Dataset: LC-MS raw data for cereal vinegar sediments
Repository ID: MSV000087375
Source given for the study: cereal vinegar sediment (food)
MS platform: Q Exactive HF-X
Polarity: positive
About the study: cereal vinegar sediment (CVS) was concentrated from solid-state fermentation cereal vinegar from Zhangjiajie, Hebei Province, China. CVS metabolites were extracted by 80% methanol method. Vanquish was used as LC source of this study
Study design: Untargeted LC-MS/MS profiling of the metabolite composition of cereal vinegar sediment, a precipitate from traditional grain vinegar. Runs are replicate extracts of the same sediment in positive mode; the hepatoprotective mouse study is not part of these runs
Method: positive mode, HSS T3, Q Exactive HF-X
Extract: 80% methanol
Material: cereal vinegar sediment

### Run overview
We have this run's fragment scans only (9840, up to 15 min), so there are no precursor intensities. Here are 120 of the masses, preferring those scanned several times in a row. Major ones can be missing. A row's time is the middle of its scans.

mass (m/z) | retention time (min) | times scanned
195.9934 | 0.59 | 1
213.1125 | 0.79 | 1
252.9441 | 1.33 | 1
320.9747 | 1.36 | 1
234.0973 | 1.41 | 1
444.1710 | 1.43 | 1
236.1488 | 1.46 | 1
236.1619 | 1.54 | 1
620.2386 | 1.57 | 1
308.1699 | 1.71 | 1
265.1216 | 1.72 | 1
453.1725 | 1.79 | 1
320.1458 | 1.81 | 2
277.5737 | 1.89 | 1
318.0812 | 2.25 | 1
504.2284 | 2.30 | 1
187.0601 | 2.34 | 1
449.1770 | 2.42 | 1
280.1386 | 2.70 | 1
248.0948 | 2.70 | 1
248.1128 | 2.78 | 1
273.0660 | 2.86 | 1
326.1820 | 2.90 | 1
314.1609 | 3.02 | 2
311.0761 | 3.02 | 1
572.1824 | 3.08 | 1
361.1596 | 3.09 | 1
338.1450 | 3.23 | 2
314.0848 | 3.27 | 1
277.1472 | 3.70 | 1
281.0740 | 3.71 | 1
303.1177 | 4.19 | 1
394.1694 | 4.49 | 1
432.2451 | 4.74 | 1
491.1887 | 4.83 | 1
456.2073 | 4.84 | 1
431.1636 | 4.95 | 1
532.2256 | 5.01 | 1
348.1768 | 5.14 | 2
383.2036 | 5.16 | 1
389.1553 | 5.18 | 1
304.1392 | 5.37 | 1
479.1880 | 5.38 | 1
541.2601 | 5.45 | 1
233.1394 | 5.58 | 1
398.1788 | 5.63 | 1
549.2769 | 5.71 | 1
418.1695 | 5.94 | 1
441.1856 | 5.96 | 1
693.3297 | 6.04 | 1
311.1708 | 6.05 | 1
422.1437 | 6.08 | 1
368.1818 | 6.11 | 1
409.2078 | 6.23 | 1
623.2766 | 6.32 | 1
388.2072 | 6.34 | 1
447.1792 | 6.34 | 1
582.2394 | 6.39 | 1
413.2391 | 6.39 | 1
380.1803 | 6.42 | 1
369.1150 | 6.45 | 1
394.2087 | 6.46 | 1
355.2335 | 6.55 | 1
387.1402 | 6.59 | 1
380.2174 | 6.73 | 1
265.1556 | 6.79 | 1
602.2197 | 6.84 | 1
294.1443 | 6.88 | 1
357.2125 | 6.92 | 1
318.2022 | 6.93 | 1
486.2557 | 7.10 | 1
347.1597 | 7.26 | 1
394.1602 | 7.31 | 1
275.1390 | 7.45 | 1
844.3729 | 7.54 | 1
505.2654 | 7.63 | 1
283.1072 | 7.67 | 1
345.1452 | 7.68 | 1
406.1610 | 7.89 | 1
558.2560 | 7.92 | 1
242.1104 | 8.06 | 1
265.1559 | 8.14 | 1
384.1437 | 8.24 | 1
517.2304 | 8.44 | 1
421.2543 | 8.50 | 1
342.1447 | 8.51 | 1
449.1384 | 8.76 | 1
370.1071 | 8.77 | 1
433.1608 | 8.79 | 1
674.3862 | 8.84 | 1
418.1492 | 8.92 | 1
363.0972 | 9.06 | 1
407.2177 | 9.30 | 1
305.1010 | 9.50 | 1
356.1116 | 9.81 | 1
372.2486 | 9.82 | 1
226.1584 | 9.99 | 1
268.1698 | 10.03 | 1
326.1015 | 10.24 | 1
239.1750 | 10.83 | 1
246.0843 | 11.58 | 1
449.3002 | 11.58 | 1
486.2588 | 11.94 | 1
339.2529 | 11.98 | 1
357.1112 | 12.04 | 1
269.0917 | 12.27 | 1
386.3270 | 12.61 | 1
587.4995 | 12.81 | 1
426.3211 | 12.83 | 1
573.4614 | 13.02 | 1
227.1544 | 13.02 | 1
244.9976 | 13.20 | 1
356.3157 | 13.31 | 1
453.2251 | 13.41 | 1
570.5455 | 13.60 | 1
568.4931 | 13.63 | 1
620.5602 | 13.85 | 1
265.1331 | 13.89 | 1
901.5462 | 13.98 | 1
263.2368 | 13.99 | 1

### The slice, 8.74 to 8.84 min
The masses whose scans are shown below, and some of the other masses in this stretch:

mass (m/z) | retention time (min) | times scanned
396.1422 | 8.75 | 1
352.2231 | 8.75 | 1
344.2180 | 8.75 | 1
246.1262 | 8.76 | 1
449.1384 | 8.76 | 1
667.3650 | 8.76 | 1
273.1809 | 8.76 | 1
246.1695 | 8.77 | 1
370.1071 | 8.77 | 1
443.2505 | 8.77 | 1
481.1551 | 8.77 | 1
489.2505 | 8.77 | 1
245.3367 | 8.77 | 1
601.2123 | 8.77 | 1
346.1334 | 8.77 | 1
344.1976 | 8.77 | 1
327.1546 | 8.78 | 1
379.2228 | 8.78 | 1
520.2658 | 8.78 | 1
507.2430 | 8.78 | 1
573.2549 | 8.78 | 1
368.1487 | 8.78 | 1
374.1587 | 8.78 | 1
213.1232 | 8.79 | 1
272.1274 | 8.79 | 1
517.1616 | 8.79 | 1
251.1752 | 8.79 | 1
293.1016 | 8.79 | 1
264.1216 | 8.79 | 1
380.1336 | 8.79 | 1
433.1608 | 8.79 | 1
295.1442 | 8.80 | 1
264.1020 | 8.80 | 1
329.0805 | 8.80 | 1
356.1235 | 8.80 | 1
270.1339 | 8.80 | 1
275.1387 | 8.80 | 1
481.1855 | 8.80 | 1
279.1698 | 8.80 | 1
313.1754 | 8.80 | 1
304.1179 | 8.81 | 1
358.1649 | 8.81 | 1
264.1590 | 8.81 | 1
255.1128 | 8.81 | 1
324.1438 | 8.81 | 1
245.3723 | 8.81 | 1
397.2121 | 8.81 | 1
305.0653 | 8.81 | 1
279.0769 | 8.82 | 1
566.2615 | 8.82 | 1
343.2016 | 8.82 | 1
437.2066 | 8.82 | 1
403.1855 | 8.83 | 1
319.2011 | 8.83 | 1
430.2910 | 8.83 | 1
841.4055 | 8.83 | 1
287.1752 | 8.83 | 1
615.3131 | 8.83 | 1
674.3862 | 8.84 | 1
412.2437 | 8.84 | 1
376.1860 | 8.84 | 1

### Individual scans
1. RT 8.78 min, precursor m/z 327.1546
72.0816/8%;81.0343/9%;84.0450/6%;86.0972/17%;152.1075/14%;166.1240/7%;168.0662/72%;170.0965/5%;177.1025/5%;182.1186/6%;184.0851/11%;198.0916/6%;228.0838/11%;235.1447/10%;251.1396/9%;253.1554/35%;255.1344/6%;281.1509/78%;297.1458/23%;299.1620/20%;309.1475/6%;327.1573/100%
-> Ion C15H23N2O6+, likely [M+H]+ of C15H22N2O6; structure open. Estimated probability 0.83. Likely class: Carboxylic acids and derivatives.
Fragment ions:
72.0816 = C4H10N+
81.0343 = C5H5O+
84.0450 = C4H6NO+
86.0972 = C5H12N+
152.1075 = C9H14NO+
166.1240 = C10H16NO+
168.0662 = C8H10NO3+
170.0965 = C12H12N+
177.1025 = C10H13N2O+
182.1186 = C10H16NO2+
184.0851 = C8H12N2O3+•
198.0916 = C13H12NO+
235.1447 = C13H19N2O2+
251.1396 = C13H19N2O3+
253.1554 = C13H21N2O3+
255.1344 = C12H19N2O4+
281.1509 = C14H21N2O4+
297.1458 = C14H21N2O5+
299.1620 = C14H23N2O5+
327.1573 = C15H23N2O6+ precursor

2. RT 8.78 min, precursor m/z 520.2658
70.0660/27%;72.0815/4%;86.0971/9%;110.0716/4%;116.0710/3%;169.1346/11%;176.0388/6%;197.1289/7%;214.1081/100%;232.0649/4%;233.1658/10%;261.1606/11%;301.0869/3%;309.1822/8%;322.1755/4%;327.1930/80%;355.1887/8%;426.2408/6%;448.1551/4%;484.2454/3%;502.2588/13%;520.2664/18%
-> Ion C26H38N3O8+, likely [M+H]+ of C26H37N3O8; structure open. Estimated probability 0.82.
Fragment ions:
70.0660 = C4H8N+
72.0815 = C4H10N+
86.0971 = C5H12N+
110.0716 = C5H8N3+
169.1346 = C9H17N2O+
197.1289 = C10H17N2O2+
214.1081 = C10H16NO4+
233.1658 = C14H21N2O+
261.1606 = C15H21N2O2+
309.1822 = C16H25N2O4+
327.1930 = C16H27N2O5+
355.1887 = C17H27N2O6+
426.2408 = C24H32N3O4+
502.2588 = C26H36N3O7+
520.2664 = C26H38N3O8+ precursor

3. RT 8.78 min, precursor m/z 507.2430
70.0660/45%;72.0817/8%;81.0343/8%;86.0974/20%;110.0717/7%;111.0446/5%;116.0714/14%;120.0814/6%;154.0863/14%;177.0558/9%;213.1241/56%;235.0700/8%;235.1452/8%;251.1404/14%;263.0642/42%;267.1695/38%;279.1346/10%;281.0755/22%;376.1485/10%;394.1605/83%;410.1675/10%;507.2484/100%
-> Low-mass fragments fit 120.0814 C8H10N+, 116.0714 C5H10NO2+, 111.0446 C6H7O2+, 110.0717 C5H8N3+, 81.0343 C5H5O+.

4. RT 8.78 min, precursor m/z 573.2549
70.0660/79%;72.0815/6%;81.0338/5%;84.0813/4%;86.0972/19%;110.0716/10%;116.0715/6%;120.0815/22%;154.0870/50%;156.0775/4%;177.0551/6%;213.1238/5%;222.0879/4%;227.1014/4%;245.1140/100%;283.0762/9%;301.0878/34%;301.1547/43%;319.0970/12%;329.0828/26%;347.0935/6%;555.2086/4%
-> Low-mass fragments fit 154.0870 C8H12NO2+, 120.0815 C8H10N+, 116.0715 C5H10NO2+, 110.0716 C5H8N3+, 86.0972 C5H12N+, 72.0815 C4H10N+.

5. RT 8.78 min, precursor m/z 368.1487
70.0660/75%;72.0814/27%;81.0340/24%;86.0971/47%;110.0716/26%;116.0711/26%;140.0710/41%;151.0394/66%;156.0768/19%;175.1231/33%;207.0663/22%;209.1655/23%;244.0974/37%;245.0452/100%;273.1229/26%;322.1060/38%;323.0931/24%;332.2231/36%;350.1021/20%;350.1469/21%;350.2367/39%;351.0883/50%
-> Losses from the precursor: C2H7N to 323.0931. Low-mass fragments fit 140.0710 C7H10NO2+, 116.0711 C5H10NO2+, 110.0716 C5H8N3+, 86.0971 C5H12N+, 81.0340 C5H5O+, 72.0814 C4H10N+, 70.0660 C4H8N+. Ranked ion formulas (unconfirmed): C21H22NO5+, score 0.43; C13H26N3O7S+, score 0.30.

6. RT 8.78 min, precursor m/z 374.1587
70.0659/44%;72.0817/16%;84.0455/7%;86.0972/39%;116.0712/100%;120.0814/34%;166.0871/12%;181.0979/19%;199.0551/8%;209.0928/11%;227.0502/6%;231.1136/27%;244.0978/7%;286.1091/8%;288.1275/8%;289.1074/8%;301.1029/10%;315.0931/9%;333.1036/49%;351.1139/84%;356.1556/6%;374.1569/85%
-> Low-mass fragments fit 166.0871 C9H12NO2+, 120.0814 C8H10N+, 116.0712 C5H10NO2+, 86.0972 C5H12N+, 70.0659 C4H8N+.

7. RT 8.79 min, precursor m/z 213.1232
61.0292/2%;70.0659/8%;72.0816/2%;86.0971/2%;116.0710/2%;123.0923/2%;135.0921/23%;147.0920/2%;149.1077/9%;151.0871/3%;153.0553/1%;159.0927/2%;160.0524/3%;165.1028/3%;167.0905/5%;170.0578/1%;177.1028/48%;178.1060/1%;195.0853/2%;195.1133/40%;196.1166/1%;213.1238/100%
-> The ion is C10H17N2O3+. Estimated probability 1.00. Likely class: Diazines.
Fragment ions:
61.0292 = C2H5O2+
70.0659 = C4H8N+
116.0710 = C5H10NO2+
135.0921 = C8H11N2+
149.1077 = C9H13N2+
151.0871 = C8H11N2O+
165.1028 = C9H13N2O+
177.1028 = C10H13N2O+
195.1133 = C10H15N2O2+
213.1238 = C10H17N2O3+ precursor

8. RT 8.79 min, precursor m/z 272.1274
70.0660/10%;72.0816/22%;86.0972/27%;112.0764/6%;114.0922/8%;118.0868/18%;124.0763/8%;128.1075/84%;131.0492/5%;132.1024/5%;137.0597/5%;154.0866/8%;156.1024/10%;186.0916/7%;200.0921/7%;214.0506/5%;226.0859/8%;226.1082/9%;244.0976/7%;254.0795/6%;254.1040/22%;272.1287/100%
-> Best ion formula, uncertain: C16H18NO3+. This scan alone may not settle the call.

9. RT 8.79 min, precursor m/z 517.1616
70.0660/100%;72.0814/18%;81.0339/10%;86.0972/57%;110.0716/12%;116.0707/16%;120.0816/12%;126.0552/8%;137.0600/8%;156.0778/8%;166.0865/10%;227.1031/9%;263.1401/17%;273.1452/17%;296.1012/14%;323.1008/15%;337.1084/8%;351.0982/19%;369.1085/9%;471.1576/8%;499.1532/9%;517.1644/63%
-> Low-mass fragments fit 156.0778 C6H10N3O2+, 126.0552 C6H8NO2+, 120.0816 C8H10N+, 116.0707 C5H10NO2+, 110.0716 C5H8N3+, 86.0972 C5H12N+, 81.0339 C5H5O+, 72.0814 C4H10N+.

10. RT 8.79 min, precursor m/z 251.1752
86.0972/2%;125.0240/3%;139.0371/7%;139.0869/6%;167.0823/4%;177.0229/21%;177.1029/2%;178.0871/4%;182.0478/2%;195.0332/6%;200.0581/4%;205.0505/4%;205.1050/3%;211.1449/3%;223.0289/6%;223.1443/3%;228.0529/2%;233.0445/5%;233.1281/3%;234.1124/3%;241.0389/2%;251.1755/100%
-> Losses from the precursor: C2H4 to 223.1443. Low-mass fragments fit 167.0823 C8H11N2O2+, 139.0869 C7H11N2O+, 86.0972 C5H12N+.

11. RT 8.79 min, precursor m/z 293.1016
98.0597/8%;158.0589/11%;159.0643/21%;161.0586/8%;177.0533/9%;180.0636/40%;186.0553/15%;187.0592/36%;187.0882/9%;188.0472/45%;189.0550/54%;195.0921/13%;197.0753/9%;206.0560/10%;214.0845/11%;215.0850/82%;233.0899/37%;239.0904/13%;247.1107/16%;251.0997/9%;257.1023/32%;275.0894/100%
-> No annotation.

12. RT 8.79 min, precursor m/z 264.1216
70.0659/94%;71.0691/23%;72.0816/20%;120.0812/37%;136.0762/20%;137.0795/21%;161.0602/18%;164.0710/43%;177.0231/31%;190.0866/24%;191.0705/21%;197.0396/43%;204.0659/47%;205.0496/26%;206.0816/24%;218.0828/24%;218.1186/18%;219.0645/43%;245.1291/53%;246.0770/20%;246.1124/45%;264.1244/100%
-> Losses from the precursor: H2O to 246.1124, C2H7N to 219.0645, C3H9N to 205.0496. Low-mass fragments fit 136.0762 C8H10NO+, 120.0812 C8H10N+, 72.0816 C4H10N+, 70.0659 C4H8N+.

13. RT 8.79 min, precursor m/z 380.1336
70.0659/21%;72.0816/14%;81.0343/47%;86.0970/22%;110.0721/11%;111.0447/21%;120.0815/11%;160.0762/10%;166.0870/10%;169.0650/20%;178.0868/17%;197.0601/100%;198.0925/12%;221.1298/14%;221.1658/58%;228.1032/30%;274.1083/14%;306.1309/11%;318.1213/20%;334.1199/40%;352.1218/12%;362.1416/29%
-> Low-mass fragments fit 120.0815 C8H10N+, 111.0447 C6H7O2+, 110.0721 C5H8N3+, 86.0970 C5H12N+, 81.0343 C5H5O+, 72.0816 C4H10N+, 70.0659 C4H8N+.

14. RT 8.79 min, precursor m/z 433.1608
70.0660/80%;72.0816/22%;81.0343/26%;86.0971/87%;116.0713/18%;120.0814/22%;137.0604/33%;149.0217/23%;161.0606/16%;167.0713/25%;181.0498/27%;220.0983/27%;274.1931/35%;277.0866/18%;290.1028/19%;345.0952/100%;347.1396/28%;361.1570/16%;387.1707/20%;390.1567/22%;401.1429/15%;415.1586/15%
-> Losses from the precursor: HNCO to 390.1567. Low-mass fragments fit 167.0713 C9H11O3+, 137.0604 C8H9O2+, 120.0814 C8H10N+, 116.0713 C5H10NO2+, 86.0971 C5H12N+, 81.0343 C5H5O+, 72.0816 C4H10N+, 70.0660 C4H8N+.

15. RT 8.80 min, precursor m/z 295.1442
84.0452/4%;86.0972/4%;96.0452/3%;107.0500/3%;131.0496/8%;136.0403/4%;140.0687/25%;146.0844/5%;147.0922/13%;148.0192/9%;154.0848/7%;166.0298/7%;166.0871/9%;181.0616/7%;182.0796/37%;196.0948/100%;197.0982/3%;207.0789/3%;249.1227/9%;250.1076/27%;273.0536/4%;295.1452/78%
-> Low-mass fragments fit 166.0871 C9H12NO2+, 147.0922 C9H11N2+.

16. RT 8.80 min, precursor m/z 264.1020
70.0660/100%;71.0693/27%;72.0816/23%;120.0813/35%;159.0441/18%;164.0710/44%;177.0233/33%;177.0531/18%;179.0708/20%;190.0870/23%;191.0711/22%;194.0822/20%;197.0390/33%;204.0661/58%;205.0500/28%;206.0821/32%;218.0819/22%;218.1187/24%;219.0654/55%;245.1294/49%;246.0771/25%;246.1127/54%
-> Likely calcium adduct ion: CaC11H18N3O2+. Estimated probability 0.51.

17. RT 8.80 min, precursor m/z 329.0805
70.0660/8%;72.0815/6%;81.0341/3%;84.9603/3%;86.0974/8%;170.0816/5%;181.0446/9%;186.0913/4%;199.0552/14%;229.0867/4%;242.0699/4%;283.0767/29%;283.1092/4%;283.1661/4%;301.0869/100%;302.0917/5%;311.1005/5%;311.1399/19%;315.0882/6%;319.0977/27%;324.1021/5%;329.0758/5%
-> Losses from the precursor: CO to 301.0869, CH2O2 to 283.0767. Low-mass fragments fit 170.0816 C8H12NO3+, 72.0815 C4H10N+, 70.0660 C4H8N+. Ranked ion formulas (unconfirmed): C13H17N2O6S+, score 0.31.

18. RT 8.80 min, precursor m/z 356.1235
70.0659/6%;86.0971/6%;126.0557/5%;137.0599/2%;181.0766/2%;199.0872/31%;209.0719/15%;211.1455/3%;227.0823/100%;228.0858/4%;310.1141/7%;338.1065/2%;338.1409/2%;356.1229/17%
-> Losses from the precursor: C5H7NO3 to 227.0823. Ranked ion formulas (unconfirmed): C18H18N3O5+, score 0.58; C16H20F2N3O2S+, score 0.27. Top candidate: [M+H]+ of C18H17N3O5. Assuming C18H18N3O5+: peaks explained: 227.0823 C13H11N2O2+, 209.0719 C13H9N2O+, 199.0872 C12H11N2O+, 126.0557 C6H8NO2+, 70.0659 C4H8N+.

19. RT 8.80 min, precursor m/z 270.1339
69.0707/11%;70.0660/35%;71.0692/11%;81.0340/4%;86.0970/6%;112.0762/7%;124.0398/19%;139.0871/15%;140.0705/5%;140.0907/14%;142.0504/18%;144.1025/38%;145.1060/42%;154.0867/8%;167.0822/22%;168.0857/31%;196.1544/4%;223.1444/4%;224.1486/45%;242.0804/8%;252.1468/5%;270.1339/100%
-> Best ion formula, uncertain: C13H20NO5+. Another ion of the same compound would help confirm this.

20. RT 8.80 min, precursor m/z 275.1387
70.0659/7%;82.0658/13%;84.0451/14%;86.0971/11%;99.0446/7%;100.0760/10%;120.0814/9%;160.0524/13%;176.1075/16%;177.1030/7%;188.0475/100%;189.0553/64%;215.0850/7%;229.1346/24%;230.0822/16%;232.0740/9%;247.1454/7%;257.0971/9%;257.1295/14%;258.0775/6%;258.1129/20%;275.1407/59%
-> The ion is C15H19N2O3+. Estimated probability 0.97.
Fragment ions:
70.0659 = C4H8N+
82.0658 = C5H8N+
84.0451 = C4H6NO+
86.0971 = C5H12N+
99.0446 = C5H7O2+
100.0760 = C5H10NO+
120.0814 = C8H10N+
160.0524 = C10H8O2+•
176.1075 = C11H14NO+
177.1030 = C10H13N2O+
188.0475 = C11H8O3+•
189.0553 = C11H9O3+
229.1346 = C14H17N2O+
230.0822 = C13H12NO3+
247.1454 = C14H19N2O2+
257.1295 = C15H17N2O2+
258.1129 = C15H16NO3+
275.1407 = C15H19N2O3+ precursor

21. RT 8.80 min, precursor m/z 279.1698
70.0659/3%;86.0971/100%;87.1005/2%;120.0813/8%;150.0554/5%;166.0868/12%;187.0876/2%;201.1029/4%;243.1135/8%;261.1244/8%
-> Tentatively H-Leu-Phe-OH, CC(C)CC(N)C(=O)NC(Cc1ccccc1)C(=O)O or a related isomer (C15H22N2O3, [M+H]+). Estimated probability 0.50. Likely class: Carboxylic acids and derivatives.
Fragment ions:
86.0971 = C5H12N+
120.0813 = C8H10N+
150.0554 = C8H8NO2+
166.0868 = C9H12NO2+

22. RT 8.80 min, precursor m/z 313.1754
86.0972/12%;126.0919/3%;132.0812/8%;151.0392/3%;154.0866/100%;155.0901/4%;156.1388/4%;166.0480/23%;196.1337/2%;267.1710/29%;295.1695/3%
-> Best ion formula, uncertain: C15H25N2O5+. Estimated probability 0.66. Likely class: Carboxylic acids and derivatives.
Fragment ions:
86.0972 = C5H12N+
132.0812 = C9H10N+
154.0866 = C8H12NO2+
156.1388 = C9H18NO+
267.1710 = C14H23N2O3+

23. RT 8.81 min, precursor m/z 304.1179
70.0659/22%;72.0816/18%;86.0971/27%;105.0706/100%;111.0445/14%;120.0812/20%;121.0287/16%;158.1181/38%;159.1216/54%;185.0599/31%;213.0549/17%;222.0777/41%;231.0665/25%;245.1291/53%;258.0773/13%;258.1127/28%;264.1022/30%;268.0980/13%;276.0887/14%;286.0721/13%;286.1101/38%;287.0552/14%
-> Losses from the precursor: C2H4 to 276.0887, CH2O2 to 258.1127, C2H6O to 258.0773, C3H9NO2 to 213.0549. Low-mass fragments fit 158.1181 C8H16NO2+, 120.0812 C8H10N+, 111.0445 C6H7O2+, 105.0706 C8H9+, 86.0971 C5H12N+, 72.0816 C4H10N+, 70.0659 C4H8N+.

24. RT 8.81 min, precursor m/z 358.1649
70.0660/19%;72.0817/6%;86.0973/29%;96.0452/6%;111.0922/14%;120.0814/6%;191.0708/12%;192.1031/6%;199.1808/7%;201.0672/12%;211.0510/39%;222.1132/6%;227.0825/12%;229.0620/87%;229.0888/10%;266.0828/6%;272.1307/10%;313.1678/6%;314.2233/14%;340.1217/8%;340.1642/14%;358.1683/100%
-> Low-mass fragments fit 120.0814 C8H10N+, 111.0922 C6H11N2+, 96.0452 C5H6NO+, 86.0973 C5H12N+, 70.0660 C4H8N+.

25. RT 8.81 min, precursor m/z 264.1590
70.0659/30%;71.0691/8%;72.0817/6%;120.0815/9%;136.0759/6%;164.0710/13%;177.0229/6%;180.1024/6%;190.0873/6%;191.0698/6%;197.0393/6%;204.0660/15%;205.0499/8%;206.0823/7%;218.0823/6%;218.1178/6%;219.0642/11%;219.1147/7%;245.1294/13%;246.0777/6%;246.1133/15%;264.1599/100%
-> The ion is C15H22NO3+. This scan alone may not settle the call.

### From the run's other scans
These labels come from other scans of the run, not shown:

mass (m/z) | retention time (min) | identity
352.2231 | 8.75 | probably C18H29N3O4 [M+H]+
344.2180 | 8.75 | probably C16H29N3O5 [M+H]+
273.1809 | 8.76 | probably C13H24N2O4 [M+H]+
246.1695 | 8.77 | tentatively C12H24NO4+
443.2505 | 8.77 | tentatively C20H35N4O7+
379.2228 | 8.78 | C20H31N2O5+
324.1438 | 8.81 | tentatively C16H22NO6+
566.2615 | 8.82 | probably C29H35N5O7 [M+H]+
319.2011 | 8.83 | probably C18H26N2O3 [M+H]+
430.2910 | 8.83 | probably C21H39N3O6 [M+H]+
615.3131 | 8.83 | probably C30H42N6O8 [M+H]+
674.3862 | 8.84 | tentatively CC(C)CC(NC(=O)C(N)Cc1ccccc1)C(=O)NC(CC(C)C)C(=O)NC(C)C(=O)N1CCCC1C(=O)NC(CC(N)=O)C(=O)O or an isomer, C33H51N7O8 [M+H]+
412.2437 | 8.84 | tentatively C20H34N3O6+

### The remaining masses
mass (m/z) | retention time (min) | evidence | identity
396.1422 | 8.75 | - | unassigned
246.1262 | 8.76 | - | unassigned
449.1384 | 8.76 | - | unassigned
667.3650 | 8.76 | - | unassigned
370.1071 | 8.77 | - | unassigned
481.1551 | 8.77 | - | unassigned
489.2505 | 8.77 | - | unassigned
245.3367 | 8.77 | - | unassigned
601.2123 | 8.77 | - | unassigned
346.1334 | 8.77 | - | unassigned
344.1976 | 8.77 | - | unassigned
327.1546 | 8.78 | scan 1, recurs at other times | probably C15H22N2O6 [M+H]+ (perhaps background, or a peak's tail)
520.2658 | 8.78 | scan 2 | probably C26H37N3O8 [M+H]+
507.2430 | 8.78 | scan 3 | unassigned
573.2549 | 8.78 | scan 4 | unassigned
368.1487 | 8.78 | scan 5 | unassigned
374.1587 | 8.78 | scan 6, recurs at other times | unassigned (perhaps background, or a peak's tail)
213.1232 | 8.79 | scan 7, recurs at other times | C10H17N2O3+ (perhaps background, or a peak's tail)
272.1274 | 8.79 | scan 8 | tentatively C16H18NO3+
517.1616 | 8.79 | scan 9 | unassigned
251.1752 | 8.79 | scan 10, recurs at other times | unassigned (perhaps background, or a peak's tail)
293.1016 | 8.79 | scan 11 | unassigned
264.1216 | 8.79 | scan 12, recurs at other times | unassigned (perhaps background, or a peak's tail)
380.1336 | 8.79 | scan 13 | unassigned
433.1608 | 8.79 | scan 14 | unassigned
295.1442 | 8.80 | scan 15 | unassigned
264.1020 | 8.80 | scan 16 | probably a calcium adduct ion
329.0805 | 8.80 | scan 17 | unassigned
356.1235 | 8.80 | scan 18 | unassigned
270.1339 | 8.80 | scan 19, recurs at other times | tentatively C13H20NO5+ (perhaps background, or a peak's tail)
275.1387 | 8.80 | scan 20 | C15H19N2O3+
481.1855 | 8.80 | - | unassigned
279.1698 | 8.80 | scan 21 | tentatively H-Leu-Phe-OH or an isomer, C15H22N2O3 [M+H]+
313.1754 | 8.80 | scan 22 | tentatively C15H25N2O5+
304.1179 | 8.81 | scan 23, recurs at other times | unassigned (perhaps background, or a peak's tail)
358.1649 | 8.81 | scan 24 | unassigned
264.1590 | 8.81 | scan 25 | probably C15H22NO3+
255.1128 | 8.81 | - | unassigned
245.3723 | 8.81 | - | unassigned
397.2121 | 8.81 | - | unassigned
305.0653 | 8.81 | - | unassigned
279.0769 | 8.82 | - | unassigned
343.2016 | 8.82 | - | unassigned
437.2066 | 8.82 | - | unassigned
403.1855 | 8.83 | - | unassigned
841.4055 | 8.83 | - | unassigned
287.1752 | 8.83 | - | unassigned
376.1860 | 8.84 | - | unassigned